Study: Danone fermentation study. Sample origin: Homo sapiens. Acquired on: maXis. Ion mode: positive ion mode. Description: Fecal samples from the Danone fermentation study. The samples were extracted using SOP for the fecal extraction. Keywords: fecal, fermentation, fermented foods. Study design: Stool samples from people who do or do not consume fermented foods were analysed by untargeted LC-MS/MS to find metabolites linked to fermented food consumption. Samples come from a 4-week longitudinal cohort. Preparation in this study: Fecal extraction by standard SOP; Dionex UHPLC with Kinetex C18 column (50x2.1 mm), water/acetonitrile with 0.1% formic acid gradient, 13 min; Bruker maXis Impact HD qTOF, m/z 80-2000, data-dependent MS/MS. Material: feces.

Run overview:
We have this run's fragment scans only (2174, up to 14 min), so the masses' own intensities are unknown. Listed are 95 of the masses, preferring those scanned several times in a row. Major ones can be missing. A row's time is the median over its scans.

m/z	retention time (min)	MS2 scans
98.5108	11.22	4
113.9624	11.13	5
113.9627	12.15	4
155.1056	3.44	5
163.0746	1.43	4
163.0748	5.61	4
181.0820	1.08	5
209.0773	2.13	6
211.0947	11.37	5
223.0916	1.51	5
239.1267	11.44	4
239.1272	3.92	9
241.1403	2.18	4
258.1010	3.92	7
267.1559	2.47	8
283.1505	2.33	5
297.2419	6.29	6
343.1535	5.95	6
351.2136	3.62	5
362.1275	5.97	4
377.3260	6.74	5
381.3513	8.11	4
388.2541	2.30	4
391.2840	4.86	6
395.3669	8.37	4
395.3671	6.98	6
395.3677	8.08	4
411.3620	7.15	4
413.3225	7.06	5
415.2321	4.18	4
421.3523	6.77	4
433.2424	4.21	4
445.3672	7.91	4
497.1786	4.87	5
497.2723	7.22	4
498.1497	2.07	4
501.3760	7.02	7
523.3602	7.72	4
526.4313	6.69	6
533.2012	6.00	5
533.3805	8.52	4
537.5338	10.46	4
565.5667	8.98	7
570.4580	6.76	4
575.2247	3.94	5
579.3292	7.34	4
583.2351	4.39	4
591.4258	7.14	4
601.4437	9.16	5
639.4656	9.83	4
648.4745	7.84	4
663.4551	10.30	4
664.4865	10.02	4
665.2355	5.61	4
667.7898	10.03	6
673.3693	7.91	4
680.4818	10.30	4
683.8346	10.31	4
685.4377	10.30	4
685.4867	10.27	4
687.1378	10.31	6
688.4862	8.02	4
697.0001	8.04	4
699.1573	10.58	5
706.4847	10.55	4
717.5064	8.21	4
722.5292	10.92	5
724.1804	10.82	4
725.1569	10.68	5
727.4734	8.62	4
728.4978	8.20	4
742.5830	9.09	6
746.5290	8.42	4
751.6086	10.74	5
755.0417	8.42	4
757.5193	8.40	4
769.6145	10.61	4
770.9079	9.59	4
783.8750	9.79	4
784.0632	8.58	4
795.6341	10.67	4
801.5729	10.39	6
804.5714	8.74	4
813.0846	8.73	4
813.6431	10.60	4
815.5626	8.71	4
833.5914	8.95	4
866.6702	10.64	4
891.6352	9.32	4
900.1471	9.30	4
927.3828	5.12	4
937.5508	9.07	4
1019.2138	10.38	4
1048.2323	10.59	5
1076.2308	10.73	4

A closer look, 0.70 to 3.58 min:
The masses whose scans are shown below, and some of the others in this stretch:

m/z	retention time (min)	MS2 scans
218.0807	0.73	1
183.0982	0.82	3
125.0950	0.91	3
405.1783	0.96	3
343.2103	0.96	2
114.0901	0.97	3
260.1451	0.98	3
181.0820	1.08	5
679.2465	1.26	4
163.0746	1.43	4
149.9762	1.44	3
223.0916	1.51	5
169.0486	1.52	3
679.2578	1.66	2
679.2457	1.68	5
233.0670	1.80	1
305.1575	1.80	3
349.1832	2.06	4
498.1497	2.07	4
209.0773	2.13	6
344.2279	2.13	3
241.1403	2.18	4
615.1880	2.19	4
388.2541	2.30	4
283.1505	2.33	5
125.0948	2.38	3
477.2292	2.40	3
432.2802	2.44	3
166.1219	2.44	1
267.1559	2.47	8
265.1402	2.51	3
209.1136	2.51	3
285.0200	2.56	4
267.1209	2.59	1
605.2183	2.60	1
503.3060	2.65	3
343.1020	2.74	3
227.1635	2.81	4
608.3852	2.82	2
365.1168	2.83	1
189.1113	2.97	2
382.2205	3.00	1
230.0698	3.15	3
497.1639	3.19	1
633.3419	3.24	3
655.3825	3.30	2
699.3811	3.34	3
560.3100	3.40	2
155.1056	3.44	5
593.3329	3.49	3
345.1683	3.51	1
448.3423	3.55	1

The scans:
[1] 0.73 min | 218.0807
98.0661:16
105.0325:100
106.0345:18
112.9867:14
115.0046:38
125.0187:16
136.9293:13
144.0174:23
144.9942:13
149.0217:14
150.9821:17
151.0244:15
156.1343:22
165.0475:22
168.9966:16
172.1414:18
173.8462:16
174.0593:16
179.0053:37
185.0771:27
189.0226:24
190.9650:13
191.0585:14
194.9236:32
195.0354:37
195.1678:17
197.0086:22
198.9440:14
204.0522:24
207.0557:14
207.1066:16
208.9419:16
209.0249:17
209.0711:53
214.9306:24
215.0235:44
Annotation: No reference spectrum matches. No confident formula.

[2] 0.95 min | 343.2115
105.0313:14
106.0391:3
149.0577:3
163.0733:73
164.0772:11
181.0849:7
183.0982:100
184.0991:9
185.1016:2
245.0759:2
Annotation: The ion is C16H32NaO6+.
Assigned peaks: 183.0982: C8H16NaO3+; 181.0849: C10H13O3+

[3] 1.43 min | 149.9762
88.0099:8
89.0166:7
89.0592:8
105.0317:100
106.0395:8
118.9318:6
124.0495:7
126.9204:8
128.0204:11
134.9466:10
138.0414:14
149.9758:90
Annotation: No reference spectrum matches. No confident formula.

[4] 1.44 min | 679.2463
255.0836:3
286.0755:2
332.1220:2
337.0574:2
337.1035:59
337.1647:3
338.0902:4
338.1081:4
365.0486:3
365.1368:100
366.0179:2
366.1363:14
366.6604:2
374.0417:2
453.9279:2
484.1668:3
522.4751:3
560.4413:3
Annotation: Ion formula probably C35H35N8O5S+. This scan alone may not settle the call.
Structure candidates for C35H34N8O5S [M+H]+, most likely first: 0.19 [C-]#[N+]C(=Cc1cc2c(s1)-c1ccc(N(C)CCOC(=O)NCc3ccc(COc4nc(N)nc5nc[nH]c45)cc3)cc1C2(C)C)C(=O)OC; 0.07 COC(=O)C(C#N)=Cc1cc2c(s1)-c1ccc(N(C)CCOC(=O)NCc3ccc(COc4nc(N)nc5nc[nH]c45)cc3)cc1C2(C)C; 0.74 none of these

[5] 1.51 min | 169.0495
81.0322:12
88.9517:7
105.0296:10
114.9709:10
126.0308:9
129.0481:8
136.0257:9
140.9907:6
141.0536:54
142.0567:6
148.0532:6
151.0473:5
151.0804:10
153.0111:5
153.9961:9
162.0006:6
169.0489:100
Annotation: Ion formula probably C8H9O4+.

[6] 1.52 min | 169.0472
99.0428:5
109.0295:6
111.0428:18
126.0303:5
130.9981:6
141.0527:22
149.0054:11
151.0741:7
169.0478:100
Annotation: Ion formula probably C6H10NaO4+.

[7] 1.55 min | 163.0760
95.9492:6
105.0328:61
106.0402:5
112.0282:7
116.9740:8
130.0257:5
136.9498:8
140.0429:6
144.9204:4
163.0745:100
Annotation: C10H11O2+; most likely C10H10O2 as [M+H]+. No structure assigned. This scan alone may not settle the call.
Assigned peaks: 163.0745: C10H11O2+ (precursor); 105.0328: C7H5O+ loss of C3H6O
Structure candidates for C10H10O2 [M+H]+, most likely first: 0.25 Benzoylacetone, CC(=O)CC(=O)c1ccccc1; 0.10 Allyl benzoate, C=CCOC(=O)c1ccccc1; 0.06 [6-(2-methoxyethenyl)cyclohexa-2,4-dien-1-ylidene]methanone, COC=CC1C=CC=CC1=C=O; 0.59 none of these

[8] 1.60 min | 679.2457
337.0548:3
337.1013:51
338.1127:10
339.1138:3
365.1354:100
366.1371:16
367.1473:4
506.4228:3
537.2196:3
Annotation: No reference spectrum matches. No confident formula.

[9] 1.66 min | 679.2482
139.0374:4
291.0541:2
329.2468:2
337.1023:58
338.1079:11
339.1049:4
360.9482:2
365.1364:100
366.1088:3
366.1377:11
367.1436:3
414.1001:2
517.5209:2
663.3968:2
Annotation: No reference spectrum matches. No confident formula.

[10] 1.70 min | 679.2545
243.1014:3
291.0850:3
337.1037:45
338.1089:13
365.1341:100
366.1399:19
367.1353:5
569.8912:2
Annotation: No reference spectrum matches. Ranked ion formulas (unconfirmed): C28H43N2O17+, score 0.11.

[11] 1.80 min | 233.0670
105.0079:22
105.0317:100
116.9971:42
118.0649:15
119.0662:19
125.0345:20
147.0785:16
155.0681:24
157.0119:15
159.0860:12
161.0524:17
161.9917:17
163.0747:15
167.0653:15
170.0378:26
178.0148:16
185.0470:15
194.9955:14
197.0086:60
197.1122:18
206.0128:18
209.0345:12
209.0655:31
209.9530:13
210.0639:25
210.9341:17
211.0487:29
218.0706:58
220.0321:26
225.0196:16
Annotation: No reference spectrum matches. No confident formula. Low-mass fragments fit 125.0345 C5H5N2O2+, 118.0649 C8H8N+.

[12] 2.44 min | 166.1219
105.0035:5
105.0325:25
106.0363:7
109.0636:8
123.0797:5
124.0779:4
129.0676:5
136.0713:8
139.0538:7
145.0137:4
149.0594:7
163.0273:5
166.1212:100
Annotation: Ion formula probably C10H16NO+. This scan alone may not settle the call.

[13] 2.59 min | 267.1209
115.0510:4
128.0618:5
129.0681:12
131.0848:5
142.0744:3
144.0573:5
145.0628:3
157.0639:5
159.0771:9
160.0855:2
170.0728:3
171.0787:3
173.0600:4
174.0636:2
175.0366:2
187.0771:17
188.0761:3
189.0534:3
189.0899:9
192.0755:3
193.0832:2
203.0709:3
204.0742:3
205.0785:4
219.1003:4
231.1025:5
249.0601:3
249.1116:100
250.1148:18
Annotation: C14H19O5+; most likely C14H18O5 as [M+H]+. No structure assigned.
Assigned peaks: 249.1116: C14H17O4+ loss of H2O; 231.1025: C14H15O3+ loss of 2 H2O; 189.0899: C12H13O2+ loss of C2H6O3; 173.0600: C11H9O2+; 157.0639: C11H9O+; 131.0848: C10H11+

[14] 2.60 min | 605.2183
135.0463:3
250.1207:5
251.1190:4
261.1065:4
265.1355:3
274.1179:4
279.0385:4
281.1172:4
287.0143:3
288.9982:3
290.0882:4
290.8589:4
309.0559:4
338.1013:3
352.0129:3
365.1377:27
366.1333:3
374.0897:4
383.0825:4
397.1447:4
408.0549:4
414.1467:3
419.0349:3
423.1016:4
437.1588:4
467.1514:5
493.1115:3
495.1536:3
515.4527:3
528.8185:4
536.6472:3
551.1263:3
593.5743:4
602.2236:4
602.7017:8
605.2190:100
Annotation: Ion formula probably C28H38NaO13+. This scan alone may not settle the call.

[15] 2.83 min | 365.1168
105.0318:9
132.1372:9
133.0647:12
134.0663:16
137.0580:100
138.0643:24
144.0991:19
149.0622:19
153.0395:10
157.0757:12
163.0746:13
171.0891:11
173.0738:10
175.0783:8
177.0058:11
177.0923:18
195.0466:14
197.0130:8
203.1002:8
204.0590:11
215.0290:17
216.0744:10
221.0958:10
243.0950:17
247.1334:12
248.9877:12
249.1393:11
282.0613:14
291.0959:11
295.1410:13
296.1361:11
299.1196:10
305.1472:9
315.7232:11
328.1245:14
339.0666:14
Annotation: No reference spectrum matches. No confident formula. Low-mass fragments fit 157.0757 C10H9N2+, 132.1372 C7H18NO+.

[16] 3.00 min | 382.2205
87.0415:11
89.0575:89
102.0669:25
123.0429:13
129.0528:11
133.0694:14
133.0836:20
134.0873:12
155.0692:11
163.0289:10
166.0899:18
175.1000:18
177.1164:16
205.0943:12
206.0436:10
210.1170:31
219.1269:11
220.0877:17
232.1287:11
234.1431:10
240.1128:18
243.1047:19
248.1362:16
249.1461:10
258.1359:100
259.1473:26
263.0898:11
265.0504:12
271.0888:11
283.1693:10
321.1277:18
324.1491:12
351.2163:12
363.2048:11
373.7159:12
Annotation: Ion formula probably C20H32NO6+. This scan alone may not settle the call.

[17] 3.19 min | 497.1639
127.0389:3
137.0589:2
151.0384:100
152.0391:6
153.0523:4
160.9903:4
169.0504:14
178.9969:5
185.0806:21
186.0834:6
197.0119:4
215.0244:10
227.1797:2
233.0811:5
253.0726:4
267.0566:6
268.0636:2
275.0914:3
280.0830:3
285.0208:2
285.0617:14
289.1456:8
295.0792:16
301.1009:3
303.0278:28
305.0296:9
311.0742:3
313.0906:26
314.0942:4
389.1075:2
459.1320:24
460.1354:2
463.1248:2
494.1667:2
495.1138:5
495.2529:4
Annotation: C23H29O12+; most likely C23H28O12 as [M+H]+. No structure assigned. Likely class: Tannins.
Assigned peaks: 313.0906: C14H17O8+; 295.0792: C14H15O7+; 285.0617: C12H13O8+; 233.0811: C13H13O4+; 185.0806: C9H13O4+; 151.0384: C8H7O3+
Structure candidates for C23H28O12 [M+H]+, most likely first: 0.45 COc1cc(C(=O)OCC2OC(Oc3cc(OC)c(OC)c(OC)c3)C(O)C(O)C2O)ccc1O; 0.55 none of these

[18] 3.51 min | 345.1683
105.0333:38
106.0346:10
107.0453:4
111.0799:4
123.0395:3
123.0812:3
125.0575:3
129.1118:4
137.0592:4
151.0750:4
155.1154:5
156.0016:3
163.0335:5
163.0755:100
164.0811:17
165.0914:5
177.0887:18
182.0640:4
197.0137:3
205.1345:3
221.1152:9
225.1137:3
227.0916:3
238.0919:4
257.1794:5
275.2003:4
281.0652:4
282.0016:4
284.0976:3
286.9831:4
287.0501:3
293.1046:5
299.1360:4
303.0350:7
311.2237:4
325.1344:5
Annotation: C20H25O5+; most likely C20H24O5 as [M+H]+. No structure assigned.
Assigned peaks: 165.0914: C10H13O2+; 163.0755: C10H11O2+; 151.0750: C9H11O2+; 137.0592: C8H9O2+; 111.0799: C7H11O+; 105.0333: C7H5O+
Structure candidates for C20H24O5 [M+H]+, most likely first: 0.20 1-[1-(phenoxymethoxy)propan-2-yloxy]propan-2-yl benzoate, CC(COCOc1ccccc1)OCC(C)OC(=O)c1ccccc1; 0.80 none of these

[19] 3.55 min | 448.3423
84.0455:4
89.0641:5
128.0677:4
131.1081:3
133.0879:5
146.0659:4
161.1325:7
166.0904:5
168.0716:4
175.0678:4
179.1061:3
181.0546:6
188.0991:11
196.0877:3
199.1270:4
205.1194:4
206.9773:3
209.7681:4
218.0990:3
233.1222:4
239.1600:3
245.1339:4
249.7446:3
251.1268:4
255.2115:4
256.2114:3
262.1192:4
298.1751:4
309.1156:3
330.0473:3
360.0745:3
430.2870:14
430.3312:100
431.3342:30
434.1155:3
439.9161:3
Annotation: The ion is C27H46NO4+. Likely class: Steroids and steroid derivatives.
Assigned peaks: 430.3312: C27H44NO3+ loss of H2O; 255.2115: C19H27+; 251.1268: C14H19O4+; 161.1325: C12H17+

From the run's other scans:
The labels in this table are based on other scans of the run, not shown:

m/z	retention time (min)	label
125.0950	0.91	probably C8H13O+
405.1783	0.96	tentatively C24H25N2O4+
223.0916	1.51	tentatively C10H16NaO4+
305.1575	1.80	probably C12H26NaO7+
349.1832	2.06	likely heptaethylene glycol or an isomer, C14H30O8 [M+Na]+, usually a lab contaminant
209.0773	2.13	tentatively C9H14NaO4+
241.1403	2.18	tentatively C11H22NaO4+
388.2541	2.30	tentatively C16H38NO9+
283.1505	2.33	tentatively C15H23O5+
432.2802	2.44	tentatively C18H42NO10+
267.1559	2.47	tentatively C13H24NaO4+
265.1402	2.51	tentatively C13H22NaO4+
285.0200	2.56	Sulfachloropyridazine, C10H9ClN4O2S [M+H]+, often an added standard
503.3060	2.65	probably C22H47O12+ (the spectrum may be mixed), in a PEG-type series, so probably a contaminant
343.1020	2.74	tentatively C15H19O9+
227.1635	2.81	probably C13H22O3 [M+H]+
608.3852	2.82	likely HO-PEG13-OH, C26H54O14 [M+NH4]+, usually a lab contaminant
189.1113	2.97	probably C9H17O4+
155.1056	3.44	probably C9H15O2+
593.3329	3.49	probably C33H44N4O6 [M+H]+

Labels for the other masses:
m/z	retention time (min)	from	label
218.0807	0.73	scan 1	not assigned
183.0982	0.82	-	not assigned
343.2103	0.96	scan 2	C16H32NaO6+
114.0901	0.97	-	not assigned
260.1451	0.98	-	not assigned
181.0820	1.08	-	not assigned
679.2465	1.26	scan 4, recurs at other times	tentatively C35H35N8O5S+ (perhaps background, or a peak's tail)
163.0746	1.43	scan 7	probably C10H10O2 [M+H]+
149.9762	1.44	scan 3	not assigned
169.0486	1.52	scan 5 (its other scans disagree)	tentatively C8H9O4+
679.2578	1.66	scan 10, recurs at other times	not assigned (perhaps background, or a peak's tail)
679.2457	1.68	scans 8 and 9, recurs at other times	not assigned (perhaps background, or a peak's tail)
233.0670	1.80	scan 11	not assigned
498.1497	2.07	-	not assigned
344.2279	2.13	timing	probably [M+NH4]+ of the molecule that gives 349.1832 (likely heptaethylene glycol or an isomer), usually a lab contaminant
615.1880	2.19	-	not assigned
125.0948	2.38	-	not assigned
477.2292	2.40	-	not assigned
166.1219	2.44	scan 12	tentatively C10H16NO+
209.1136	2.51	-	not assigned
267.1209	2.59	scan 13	probably C14H18O5 [M+H]+
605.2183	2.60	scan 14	tentatively C28H38NaO13+
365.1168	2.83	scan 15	not assigned
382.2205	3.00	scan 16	tentatively C20H32NO6+
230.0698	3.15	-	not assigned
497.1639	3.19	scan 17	probably C23H28O12 [M+H]+
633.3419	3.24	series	probably a PEG-type polymer or detergent, one of a series with steps of C2H4O
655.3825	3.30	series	probably a PEG-type polymer or detergent, one of a series with steps of C2H4O
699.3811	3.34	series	probably a PEG-type polymer or detergent, one of a series with steps of C2H4O
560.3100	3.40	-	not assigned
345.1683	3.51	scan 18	probably C20H24O5 [M+H]+
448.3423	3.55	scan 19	C27H46NO4+

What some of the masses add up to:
- At 2.06 min, 2 masses probably come from one molecule, likely heptaethylene glycol or an isomer (C14H30O8), usually a lab contaminant: 349.1832 [M+Na]+ and 344.2279 [M+NH4]+.